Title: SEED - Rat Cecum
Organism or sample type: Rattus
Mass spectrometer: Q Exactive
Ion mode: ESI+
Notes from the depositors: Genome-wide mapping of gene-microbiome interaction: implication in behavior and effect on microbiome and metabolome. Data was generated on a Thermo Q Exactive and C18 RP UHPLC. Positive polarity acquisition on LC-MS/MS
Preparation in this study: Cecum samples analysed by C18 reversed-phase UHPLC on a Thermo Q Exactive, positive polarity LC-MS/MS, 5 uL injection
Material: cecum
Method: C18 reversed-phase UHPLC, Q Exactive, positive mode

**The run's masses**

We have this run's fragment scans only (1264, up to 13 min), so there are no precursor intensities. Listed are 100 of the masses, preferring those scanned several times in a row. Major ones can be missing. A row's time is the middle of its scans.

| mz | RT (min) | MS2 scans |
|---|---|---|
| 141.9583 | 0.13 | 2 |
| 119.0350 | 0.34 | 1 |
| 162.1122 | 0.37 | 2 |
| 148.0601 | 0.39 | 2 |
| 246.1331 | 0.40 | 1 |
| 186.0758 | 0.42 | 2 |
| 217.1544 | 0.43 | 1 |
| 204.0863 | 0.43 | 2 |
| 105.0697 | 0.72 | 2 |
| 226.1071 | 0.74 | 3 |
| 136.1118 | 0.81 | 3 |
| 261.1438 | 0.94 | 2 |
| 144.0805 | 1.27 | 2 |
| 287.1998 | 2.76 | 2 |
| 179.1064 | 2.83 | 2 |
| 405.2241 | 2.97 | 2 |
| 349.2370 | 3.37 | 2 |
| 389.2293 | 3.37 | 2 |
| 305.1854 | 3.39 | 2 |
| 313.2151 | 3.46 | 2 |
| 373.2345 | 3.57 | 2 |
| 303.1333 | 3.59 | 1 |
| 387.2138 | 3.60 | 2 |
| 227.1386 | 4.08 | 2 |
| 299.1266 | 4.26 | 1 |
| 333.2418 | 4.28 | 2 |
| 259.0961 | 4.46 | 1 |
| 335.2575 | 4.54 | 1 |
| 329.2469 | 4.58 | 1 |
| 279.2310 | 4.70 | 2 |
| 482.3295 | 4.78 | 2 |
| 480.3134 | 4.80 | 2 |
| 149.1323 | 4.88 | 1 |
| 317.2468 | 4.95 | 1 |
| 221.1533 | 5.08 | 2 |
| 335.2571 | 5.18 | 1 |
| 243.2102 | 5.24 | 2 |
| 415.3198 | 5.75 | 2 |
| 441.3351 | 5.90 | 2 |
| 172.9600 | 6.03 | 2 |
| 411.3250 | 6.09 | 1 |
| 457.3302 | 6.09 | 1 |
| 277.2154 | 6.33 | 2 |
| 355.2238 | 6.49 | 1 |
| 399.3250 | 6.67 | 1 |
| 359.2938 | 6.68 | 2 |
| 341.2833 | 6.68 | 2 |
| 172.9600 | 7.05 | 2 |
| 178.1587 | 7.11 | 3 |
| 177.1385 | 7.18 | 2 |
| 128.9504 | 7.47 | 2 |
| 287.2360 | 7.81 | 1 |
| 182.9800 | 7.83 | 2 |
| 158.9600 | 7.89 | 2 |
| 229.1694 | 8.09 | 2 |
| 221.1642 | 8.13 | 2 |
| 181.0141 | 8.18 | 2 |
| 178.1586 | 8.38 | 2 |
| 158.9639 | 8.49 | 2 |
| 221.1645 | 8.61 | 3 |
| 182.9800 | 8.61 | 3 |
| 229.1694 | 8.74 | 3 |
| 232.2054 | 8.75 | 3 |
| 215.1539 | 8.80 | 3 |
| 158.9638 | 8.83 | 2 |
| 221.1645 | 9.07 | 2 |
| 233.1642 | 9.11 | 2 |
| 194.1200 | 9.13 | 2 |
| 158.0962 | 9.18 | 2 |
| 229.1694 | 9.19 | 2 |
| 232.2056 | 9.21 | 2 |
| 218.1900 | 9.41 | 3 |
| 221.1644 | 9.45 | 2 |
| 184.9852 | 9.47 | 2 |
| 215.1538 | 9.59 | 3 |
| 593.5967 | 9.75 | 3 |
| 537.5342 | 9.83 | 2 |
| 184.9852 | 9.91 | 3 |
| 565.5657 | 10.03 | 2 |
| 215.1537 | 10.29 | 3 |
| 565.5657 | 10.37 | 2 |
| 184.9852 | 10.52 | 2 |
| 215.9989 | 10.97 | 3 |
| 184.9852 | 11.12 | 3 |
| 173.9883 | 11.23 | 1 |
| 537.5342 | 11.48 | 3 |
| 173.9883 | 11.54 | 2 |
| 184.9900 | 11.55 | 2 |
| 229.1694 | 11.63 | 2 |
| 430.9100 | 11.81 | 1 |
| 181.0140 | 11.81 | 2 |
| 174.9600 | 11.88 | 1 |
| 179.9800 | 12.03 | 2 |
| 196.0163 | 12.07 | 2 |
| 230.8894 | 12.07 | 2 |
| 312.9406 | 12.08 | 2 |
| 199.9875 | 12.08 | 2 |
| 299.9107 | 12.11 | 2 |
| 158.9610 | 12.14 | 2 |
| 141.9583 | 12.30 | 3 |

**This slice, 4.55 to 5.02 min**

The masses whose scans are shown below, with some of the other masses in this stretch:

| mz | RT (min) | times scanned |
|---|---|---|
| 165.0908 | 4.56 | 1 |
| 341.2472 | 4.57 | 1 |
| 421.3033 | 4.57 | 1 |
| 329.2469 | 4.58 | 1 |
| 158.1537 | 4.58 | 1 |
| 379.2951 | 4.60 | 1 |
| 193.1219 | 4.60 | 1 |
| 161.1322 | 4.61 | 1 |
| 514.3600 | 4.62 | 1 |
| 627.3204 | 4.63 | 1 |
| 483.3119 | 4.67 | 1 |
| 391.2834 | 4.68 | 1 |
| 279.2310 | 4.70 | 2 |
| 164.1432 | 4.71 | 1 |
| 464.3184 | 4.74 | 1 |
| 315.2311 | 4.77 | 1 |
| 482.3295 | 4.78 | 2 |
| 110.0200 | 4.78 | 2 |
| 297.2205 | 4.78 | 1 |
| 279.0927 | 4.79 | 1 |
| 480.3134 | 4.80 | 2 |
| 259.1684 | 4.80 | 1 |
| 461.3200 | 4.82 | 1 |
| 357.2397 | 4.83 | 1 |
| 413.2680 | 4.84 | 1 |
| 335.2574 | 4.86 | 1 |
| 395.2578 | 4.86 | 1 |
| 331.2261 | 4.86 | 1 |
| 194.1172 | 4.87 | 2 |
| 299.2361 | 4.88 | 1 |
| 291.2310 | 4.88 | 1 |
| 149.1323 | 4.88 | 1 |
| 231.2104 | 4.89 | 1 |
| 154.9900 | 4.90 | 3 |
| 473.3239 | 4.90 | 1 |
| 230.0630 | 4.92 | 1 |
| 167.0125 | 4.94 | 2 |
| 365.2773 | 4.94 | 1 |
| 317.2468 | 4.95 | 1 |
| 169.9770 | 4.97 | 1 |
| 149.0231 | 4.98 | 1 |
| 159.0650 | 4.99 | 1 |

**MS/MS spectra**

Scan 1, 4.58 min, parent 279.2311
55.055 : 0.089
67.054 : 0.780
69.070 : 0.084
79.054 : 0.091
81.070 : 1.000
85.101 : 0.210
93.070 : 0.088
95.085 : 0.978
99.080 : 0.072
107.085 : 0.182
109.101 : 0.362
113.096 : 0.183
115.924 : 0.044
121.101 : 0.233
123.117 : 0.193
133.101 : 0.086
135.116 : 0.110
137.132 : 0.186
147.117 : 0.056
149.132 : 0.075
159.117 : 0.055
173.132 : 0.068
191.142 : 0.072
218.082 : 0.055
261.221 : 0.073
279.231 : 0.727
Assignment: Ion formula C18H31O2+; adduct and structure open. (p = 1.00). Class: Fatty Acyls.
Peak formulas, by exact mass: 55.055: C4H7+; 67.054: C5H7+; 69.070: C5H9+; 79.054: C6H7+; 81.070: C6H9+ (C12H22O2 lost); 85.101: C6H13+ (C12H18O2 lost); 93.070: C7H9+ (C11H22O2 lost); 95.085: C7H11+ (C11H20O2 lost); 99.080: C6H11O+ (C12H20O lost); 107.085: C8H11+ (C10H20O2 lost); 109.101: C8H13+ (C10H18O2 lost); 113.096: C7H13O+ (C11H18O lost); 121.101: C9H13+ (C9H18O2 lost); 123.117: C9H15+ (C9H16O2 lost); 133.101: C10H13+ (C8H18O2 lost); 135.116: C10H15+ (C8H16O2 lost); 137.132: C10H17+ (C8H14O2 lost); 147.117: C11H15+ (C7H16O2 lost); 149.132: C11H17+ (C7H14O2 lost); 191.142: C13H19O+ (C5H12O lost); 261.221: C18H29O+ (H2O lost); 279.231: precursor

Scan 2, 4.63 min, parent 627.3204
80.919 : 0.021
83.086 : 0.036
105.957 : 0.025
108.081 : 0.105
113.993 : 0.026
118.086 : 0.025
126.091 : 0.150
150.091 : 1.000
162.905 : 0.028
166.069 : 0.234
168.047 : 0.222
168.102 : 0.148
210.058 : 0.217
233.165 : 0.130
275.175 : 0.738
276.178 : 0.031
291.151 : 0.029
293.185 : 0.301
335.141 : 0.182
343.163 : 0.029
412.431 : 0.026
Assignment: Ion formula probably C33H47N4O6S+. (p = 0.81).
Peak formulas, by exact mass: 108.081: C7H10N+; 126.091: C7H12NO+; 150.091: C9H12NO+; 166.069: C9H12NS+; 168.047: C8H10NOS+; 168.102: C9H14NO2+; 210.058: C10H12NO2S+; 233.165: C14H21N2O+; 275.175: C16H23N2O2+; 293.185: C16H25N2O3+

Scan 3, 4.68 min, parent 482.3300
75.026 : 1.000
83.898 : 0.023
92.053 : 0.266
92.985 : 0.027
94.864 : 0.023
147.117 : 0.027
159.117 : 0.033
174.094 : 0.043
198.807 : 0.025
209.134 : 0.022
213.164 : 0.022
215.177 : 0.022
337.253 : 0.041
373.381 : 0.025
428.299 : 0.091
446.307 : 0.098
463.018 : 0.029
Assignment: [M+H]+ of C27H47NO4S; a weak lead is CSCCNC(=O)CCC(C)C1CCC2C3C(O)C(O)C4CC(O)CCC4(C)C3CCC12C or something close to it. (p = 0.51). Class: Steroids and steroid derivatives.
Ranked candidates for C27H47NO4S [M+H]+: CSCCNC(=O)CCC(C)C1CCC2C3C(O)C(O)C4CC(O)CCC4(C)C3CCC12C 0.41; CSCCNC(=O)CCC(C)C1CCC2C3C(O)CC4CC(O)CCC4(C)C3CC(O)C12C 0.23; not listed 0.36
Peak formulas, by exact mass: 75.026: C3H7S+; 92.053: C3H10NS+; 174.094: C8H16NOS+; 337.253: C24H33O+; 428.299: C27H42NOS+ (3 H2O lost); 446.307: C27H44NO2S+ (2 H2O lost)

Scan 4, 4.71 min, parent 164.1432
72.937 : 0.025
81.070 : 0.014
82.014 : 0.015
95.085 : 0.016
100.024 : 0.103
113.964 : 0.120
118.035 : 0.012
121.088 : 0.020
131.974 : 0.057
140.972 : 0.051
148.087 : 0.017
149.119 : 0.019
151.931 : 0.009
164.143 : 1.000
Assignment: Ion formula C11H18N+; adduct and structure open. This scan alone may not settle the call.

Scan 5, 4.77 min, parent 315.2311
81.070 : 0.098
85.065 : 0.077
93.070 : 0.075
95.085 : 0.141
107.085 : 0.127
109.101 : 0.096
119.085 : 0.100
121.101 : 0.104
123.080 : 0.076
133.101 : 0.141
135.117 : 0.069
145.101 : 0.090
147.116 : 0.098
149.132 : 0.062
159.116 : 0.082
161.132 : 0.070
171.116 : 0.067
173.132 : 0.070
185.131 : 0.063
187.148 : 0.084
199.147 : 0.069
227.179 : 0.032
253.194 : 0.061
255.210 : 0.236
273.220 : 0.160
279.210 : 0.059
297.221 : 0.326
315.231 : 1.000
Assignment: Ion formula C21H31O2+; adduct and structure open. (p = 1.00).
Ranked candidates: 5beta-pregn-11-ene-3,20-dione, CC(=O)C1CCC2C3CCC4CC(=O)CCC4(C)C3C=CC12C as [M+H]+ 0.37; 5beta-dihydrodeoxycorticosterone, CC12CCC(=O)CC1CCC1C2CCC2(C)C(C(=O)CO)CCC12 as [M+H-H2O]+ 0.04; not listed 0.59
Peak formulas, by exact mass: 81.070: C6H9+; 85.065: C5H9O+; 93.070: C7H9+; 95.085: C7H11+; 107.085: C8H11+; 109.101: C8H13+; 119.085: C9H11+ (C12H20O2 lost); 121.101: C9H13+ (C12H18O2 lost); 123.080: C8H11O+ (C13H20O lost); 133.101: C10H13+ (C11H18O2 lost); 135.117: C10H15+ (C11H16O2 lost); 145.101: C11H13+ (C10H18O2 lost); 147.116: C11H15+ (C10H16O2 lost); 149.132: C11H17+ (C10H14O2 lost); 159.116: C12H15+ (C9H16O2 lost); 161.132: C12H17+ (C9H14O2 lost); 171.116: C13H15+ (C8H16O2 lost); 173.132: C13H17+ (C8H14O2 lost); 185.131: C14H17+ (C7H14O2 lost); 187.148: C14H19+ (C7H12O2 lost); 199.147: C15H19+ (C6H12O2 lost); 227.179: C17H23+ (C4H8O2 lost); 253.194: C19H25+ (C2H6O2 lost); 255.210: C19H27+ (C2H4O2 lost); 273.220: C19H29O+ (C2H2O lost); 279.210: C21H27+ (2 H2O lost); 297.221: C21H29O+ (H2O lost); 315.231: precursor

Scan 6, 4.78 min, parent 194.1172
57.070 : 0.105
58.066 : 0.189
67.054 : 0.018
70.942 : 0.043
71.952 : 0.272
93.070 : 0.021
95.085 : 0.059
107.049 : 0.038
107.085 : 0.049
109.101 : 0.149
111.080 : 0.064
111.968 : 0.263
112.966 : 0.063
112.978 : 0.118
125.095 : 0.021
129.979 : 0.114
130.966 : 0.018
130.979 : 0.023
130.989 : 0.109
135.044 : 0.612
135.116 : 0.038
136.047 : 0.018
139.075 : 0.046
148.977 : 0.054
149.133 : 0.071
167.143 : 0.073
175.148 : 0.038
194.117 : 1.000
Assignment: C11H16NO2+; most likely C11H16NO2 as [M]+. No structure assigned. (p = 0.77).
Ranked candidates for C11H16NO2 [M]+: (4-carboxyphenyl)methyl-trimethylazanium, C[N+](C)(C)Cc1ccc(C(=O)O)cc1 0.48; (3-carboxyphenyl)methyl-trimethylazanium, C[N+](C)(C)Cc1cccc(C(=O)O)c1 0.03; not listed 0.49
Peak formulas, by exact mass: 57.070: C4H9+ (C7H7NO2 lost); 58.066: C3H8N+ (C8H8O2 lost); 95.085: C7H11+ (C4H5NO2 lost); 107.049: C7H7O+ (C4H9NO lost); 107.085: C8H11+ (C3H5NO2 lost); 109.101: C8H13+ (C3H3NO2 lost); 111.080: C7H11O+ (C4H5NO lost); 135.044: C8H7O2+ (C3H9N lost); 135.116: C10H15+ (CHNO2 lost); 139.075: C8H11O2+ (C3H5N lost); 194.117: precursor

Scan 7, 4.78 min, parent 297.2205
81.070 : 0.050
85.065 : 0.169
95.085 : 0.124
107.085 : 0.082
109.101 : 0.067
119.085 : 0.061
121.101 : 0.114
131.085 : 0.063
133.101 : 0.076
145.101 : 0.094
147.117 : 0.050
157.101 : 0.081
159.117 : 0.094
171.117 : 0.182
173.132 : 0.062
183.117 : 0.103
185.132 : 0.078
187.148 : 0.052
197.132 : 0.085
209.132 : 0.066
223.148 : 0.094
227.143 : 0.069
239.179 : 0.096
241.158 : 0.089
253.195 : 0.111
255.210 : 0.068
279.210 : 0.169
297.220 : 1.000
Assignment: Ion formula C21H29O+; adduct and structure open. (p = 0.96).
Peak formulas, by exact mass: 81.070: C6H9+; 85.065: C5H9O+; 95.085: C7H11+; 107.085: C8H11+ (C13H18O lost); 109.101: C8H13+ (C13H16O lost); 119.085: C9H11+ (C12H18O lost); 121.101: C9H13+ (C12H16O lost); 131.085: C10H11+ (C11H18O lost); 133.101: C10H13+ (C11H16O lost); 145.101: C11H13+ (C10H16O lost); 147.117: C11H15+ (C10H14O lost); 157.101: C12H13+ (C9H16O lost); 159.117: C12H15+ (C9H14O lost); 171.117: C13H15+ (C8H14O lost); 173.132: C13H17+ (C8H12O lost); 183.117: C14H15+ (C7H14O lost); 185.132: C14H17+ (C7H12O lost); 187.148: C14H19+ (C7H10O lost); 197.132: C15H17+ (C6H12O lost); 209.132: C16H17+ (C5H12O lost); 223.148: C17H19+ (C4H10O lost); 227.143: C16H19O+ (C5H10 lost); 239.179: C18H23+ (C3H6O lost); 241.158: C17H21O+ (C4H8 lost); 253.195: C19H25+ (C2H4O lost); 255.210: C19H27+ (C2H2O lost); 279.210: C21H27+ (H2O lost); 297.220: precursor

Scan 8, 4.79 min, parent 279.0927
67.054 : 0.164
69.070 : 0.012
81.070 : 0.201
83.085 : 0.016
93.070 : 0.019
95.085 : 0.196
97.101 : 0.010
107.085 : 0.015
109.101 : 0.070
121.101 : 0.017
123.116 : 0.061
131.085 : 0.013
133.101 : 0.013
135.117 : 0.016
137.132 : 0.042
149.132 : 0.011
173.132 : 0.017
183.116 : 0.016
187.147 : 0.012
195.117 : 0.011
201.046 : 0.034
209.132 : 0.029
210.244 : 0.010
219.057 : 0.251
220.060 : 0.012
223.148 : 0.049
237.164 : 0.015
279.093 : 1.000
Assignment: Ion formula C18H16OP+; adduct and structure open.

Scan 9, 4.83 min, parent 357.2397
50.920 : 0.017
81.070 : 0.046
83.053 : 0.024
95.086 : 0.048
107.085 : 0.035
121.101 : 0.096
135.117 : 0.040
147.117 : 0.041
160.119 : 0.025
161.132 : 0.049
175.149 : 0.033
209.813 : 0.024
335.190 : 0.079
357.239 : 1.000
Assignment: Ion formula probably C21H34NaO3+. Another ion of the same compound would help confirm this. (p = 0.82).
Peak formulas, by exact mass: 81.070: C6H9+; 95.086: C7H11+; 107.085: C8H11+; 121.101: C9H13+; 135.117: C10H15+; 147.117: C11H15+; 161.132: C12H17+ (C9H17NaO3 lost); 357.239: precursor

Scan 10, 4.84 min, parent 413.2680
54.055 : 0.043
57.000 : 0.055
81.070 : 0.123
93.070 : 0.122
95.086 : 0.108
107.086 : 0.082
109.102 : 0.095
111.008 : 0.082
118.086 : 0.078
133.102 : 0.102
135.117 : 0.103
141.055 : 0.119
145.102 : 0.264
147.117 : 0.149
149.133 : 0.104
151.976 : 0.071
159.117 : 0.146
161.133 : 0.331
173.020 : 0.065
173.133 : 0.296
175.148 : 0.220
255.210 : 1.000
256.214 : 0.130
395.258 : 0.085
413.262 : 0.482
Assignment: Ion formula C26H37O4+; adduct and structure open. (p = 0.97).
Peak formulas, by exact mass: 81.070: C6H9+; 93.070: C7H9+; 95.086: C7H11+; 107.086: C8H11+; 109.102: C8H13+; 111.008: C5H3O3+; 133.102: C10H13+; 135.117: C10H15+; 141.055: C7H9O3+; 145.102: C11H13+; 147.117: C11H15+; 149.133: C11H17+; 159.117: C12H15+; 161.133: C12H17+; 173.133: C13H17+; 175.148: C13H19+; 255.210: C19H27+ (C7H10O4 lost); 395.258: C26H35O3+ (H2O lost)

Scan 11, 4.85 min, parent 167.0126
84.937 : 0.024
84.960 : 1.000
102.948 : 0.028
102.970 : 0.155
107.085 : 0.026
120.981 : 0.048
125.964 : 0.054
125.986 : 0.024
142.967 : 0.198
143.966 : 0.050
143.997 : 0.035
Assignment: Likely inorganic or metal-containing ion. (p = 0.80)

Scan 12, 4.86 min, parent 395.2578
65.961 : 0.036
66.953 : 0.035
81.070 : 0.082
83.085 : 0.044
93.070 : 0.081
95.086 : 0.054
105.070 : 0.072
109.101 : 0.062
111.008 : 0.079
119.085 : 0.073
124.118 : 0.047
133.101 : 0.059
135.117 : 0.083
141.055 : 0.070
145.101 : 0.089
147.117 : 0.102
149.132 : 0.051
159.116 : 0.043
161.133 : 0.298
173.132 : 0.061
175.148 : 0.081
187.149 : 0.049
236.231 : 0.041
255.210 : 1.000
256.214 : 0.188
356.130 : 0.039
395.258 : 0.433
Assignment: Ion formula probably C26H35O3+. Another ion of the same compound would help confirm this. (p = 0.67).
Peak formulas, by exact mass: 81.070: C6H9+; 83.085: C6H11+; 93.070: C7H9+; 95.086: C7H11+; 105.070: C8H9+; 109.101: C8H13+; 111.008: C5H3O3+; 119.085: C9H11+; 133.101: C10H13+; 135.117: C10H15+; 141.055: C7H9O3+; 145.101: C11H13+; 147.117: C11H15+; 149.132: C11H17+; 159.116: C12H15+; 161.133: C12H17+; 173.132: C13H17+; 175.148: C13H19+; 255.210: C19H27+ (C7H8O3 lost); 395.258: precursor

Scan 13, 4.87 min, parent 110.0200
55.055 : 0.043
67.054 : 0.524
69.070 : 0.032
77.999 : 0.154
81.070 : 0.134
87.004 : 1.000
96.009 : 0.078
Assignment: Likely inorganic or metal-containing ion. This scan alone may not settle the call. (p = 0.90)

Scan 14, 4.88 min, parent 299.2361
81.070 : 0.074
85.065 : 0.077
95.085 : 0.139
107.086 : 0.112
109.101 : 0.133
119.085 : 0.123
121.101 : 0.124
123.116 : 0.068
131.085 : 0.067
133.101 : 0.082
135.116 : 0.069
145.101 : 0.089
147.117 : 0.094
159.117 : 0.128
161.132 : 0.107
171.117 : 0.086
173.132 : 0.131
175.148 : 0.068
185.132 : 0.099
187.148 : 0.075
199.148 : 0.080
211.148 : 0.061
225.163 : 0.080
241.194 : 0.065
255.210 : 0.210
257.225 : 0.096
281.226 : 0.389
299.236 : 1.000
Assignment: Ion formula C21H31O+; adduct and structure open. (p = 1.00).
Ranked candidates for C21H32O2 [M+H-H2O]+: 5beta-pregnan-3,20-dione, CC(=O)C1CCC2C3CCC4CC(=O)CCC4(C)C3CCC12C 0.22; CC(=O)C1CCC2C3CC=C4CCCCC4(C)C3C(O)CC12C 0.07; CC(=O)C1CCC2C3CCC4CC=CCC4(C)C3CC(O)C12C (in silico) 0.03; not listed 0.68
Peak formulas, by exact mass: 81.070: C6H9+; 85.065: C5H9O+; 95.085: C7H11+; 107.086: C8H11+ (C13H20O lost); 109.101: C8H13+ (C13H18O lost); 119.085: C9H11+ (C12H20O lost); 121.101: C9H13+ (C12H18O lost); 123.116: C9H15+ (C12H16O lost); 131.085: C10H11+ (C11H20O lost); 133.101: C10H13+ (C11H18O lost); 135.116: C10H15+ (C11H16O lost); 145.101: C11H13+ (C10H18O lost); 147.117: C11H15+ (C10H16O lost); 159.117: C12H15+ (C9H16O lost); 161.132: C12H17+ (C9H14O lost); 171.117: C13H15+ (C8H16O lost); 173.132: C13H17+ (C8H14O lost); 175.148: C13H19+ (C8H12O lost); 185.132: C14H17+ (C7H14O lost); 187.148: C14H19+ (C7H12O lost); 199.148: C15H19+ (C6H12O lost); 211.148: C16H19+ (C5H12O lost); 225.163: C17H21+ (C4H10O lost); 241.194: C18H25+ (C3H6O lost); 255.210: C19H27+ (C2H4O lost); 257.225: C19H29+ (C2H2O lost); 281.226: C21H29+ (H2O lost); 299.236: precursor

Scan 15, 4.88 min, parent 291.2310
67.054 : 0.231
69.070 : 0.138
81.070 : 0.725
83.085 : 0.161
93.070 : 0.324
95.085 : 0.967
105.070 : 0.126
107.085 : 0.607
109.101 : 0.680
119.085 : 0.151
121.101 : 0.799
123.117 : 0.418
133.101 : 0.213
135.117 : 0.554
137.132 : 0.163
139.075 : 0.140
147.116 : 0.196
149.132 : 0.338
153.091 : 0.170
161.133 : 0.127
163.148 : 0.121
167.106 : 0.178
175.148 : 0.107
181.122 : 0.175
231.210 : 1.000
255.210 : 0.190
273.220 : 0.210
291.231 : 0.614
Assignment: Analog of FA 20:3; mass difference -16.0313, -CH4. Ion C19H31O2+, neutral C19H30O2. The link is tentative.
Peak formulas, by exact mass: 67.054: C5H7+; 69.070: C5H9+; 81.070: C6H9+; 83.085: C6H11+; 93.070: C7H9+ (C12H22O2 lost); 95.085: C7H11+ (C12H20O2 lost); 105.070: C8H9+ (C11H22O2 lost); 107.085: C8H11+ (C11H20O2 lost); 109.101: C8H13+ (C11H18O2 lost); 119.085: C9H11+ (C10H20O2 lost); 121.101: C9H13+ (C10H18O2 lost); 123.117: C9H15+ (C10H16O2 lost); 133.101: C10H13+ (C9H18O2 lost); 135.117: C10H15+ (C9H16O2 lost); 137.132: C10H17+ (C9H14O2 lost); 147.116: C11H15+ (C8H16O2 lost); 149.132: C11H17+ (C8H14O2 lost); 167.106: C10H15O2+ (C9H16 lost); 175.148: C13H19+ (C6H12O2 lost); 181.122: C11H17O2+ (C8H14 lost); 231.210: C17H27+ (C2H4O2 lost); 255.210: C19H27+ (2 H2O lost); 273.220: C19H29O+ (H2O lost); 291.231: precursor

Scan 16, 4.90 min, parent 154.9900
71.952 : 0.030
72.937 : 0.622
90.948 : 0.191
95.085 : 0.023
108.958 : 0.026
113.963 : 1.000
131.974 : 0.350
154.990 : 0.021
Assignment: Likely inorganic or metal-containing ion. (p = 0.80)

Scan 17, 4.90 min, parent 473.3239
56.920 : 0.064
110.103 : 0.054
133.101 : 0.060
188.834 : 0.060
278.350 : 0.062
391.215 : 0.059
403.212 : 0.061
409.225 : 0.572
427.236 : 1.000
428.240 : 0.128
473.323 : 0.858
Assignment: Ion formula probably C29H45O5+. This scan alone may not settle the call. Much of the strong signal is not assigned to this ion.

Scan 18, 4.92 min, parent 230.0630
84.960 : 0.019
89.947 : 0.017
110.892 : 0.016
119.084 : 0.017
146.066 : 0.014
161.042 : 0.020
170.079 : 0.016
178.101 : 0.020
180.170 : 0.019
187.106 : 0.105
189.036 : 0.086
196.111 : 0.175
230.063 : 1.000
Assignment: Ion formula probably C13H12NOS+. This scan alone may not settle the call.

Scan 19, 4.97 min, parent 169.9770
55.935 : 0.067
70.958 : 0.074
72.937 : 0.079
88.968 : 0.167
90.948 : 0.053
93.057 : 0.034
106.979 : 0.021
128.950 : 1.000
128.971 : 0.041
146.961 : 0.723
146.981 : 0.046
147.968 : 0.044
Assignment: Likely inorganic or metal-containing ion. (p = 0.80)

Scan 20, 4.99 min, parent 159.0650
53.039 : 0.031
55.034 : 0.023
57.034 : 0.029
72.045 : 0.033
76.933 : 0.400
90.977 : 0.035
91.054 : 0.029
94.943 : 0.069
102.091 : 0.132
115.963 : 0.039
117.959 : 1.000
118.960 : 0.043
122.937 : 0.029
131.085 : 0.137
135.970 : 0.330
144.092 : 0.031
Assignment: Likely inorganic or metal-containing ion. (p = 0.80)

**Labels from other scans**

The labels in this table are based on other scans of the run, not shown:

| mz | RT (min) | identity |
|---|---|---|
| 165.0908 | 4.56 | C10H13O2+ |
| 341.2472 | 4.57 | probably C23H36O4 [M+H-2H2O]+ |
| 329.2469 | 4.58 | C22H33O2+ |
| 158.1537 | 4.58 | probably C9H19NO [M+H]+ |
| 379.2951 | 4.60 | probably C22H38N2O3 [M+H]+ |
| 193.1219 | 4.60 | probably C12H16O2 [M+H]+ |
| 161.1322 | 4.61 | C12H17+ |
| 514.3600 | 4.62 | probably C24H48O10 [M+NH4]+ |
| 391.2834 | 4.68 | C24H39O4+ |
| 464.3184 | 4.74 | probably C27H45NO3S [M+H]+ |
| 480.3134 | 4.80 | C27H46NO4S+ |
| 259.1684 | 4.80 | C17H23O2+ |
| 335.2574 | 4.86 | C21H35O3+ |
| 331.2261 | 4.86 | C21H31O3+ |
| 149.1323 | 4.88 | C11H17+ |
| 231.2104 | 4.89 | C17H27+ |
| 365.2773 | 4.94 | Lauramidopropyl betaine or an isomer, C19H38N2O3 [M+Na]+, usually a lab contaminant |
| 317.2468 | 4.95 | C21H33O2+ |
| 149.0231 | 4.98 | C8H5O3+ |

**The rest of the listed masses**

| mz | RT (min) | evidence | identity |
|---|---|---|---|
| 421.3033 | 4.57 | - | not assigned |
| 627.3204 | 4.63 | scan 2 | tentatively C33H47N4O6S+ |
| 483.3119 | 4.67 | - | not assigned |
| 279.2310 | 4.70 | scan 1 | C18H31O2+ |
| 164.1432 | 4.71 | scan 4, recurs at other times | probably C11H18N+ (perhaps background, or a peak's tail) |
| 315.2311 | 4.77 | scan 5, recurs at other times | C21H31O2+ (perhaps background, or a peak's tail) |
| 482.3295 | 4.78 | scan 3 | tentatively CSCCNC(=O)CCC(C)C1CCC2C3C(O)C(O)C4CC(O)CCC4(C)C3CCC12C or an isomer, C27H47NO4S [M+H]+ |
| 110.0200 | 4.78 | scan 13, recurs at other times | probably an inorganic or metal-containing ion (perhaps background, or a peak's tail) |
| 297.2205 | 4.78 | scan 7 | C21H29O+ |
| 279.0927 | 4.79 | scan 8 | probably C18H16OP+ |
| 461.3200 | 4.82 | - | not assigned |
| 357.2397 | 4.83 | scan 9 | tentatively C21H34NaO3+ |
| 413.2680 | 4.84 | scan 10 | C26H37O4+ |
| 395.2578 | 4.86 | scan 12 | tentatively C26H35O3+ |
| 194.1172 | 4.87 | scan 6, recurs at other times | probably C11H16NO2 [M]+ (perhaps background, or a peak's tail) |
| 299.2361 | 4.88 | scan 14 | C21H31O+ |
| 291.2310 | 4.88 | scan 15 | C19H31O2+ |
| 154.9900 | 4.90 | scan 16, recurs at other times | probably an inorganic or metal-containing ion (perhaps background, or a peak's tail) |
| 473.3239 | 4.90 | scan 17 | tentatively C29H45O5+ (the spectrum may be mixed) |
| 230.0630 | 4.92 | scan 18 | tentatively C13H12NOS+ |
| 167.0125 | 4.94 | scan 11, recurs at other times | probably an inorganic or metal-containing ion (perhaps background, or a peak's tail) |
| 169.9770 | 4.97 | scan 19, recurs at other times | probably an inorganic or metal-containing ion (perhaps background, or a peak's tail) |
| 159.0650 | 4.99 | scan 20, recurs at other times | probably an inorganic or metal-containing ion (perhaps background, or a peak's tail) |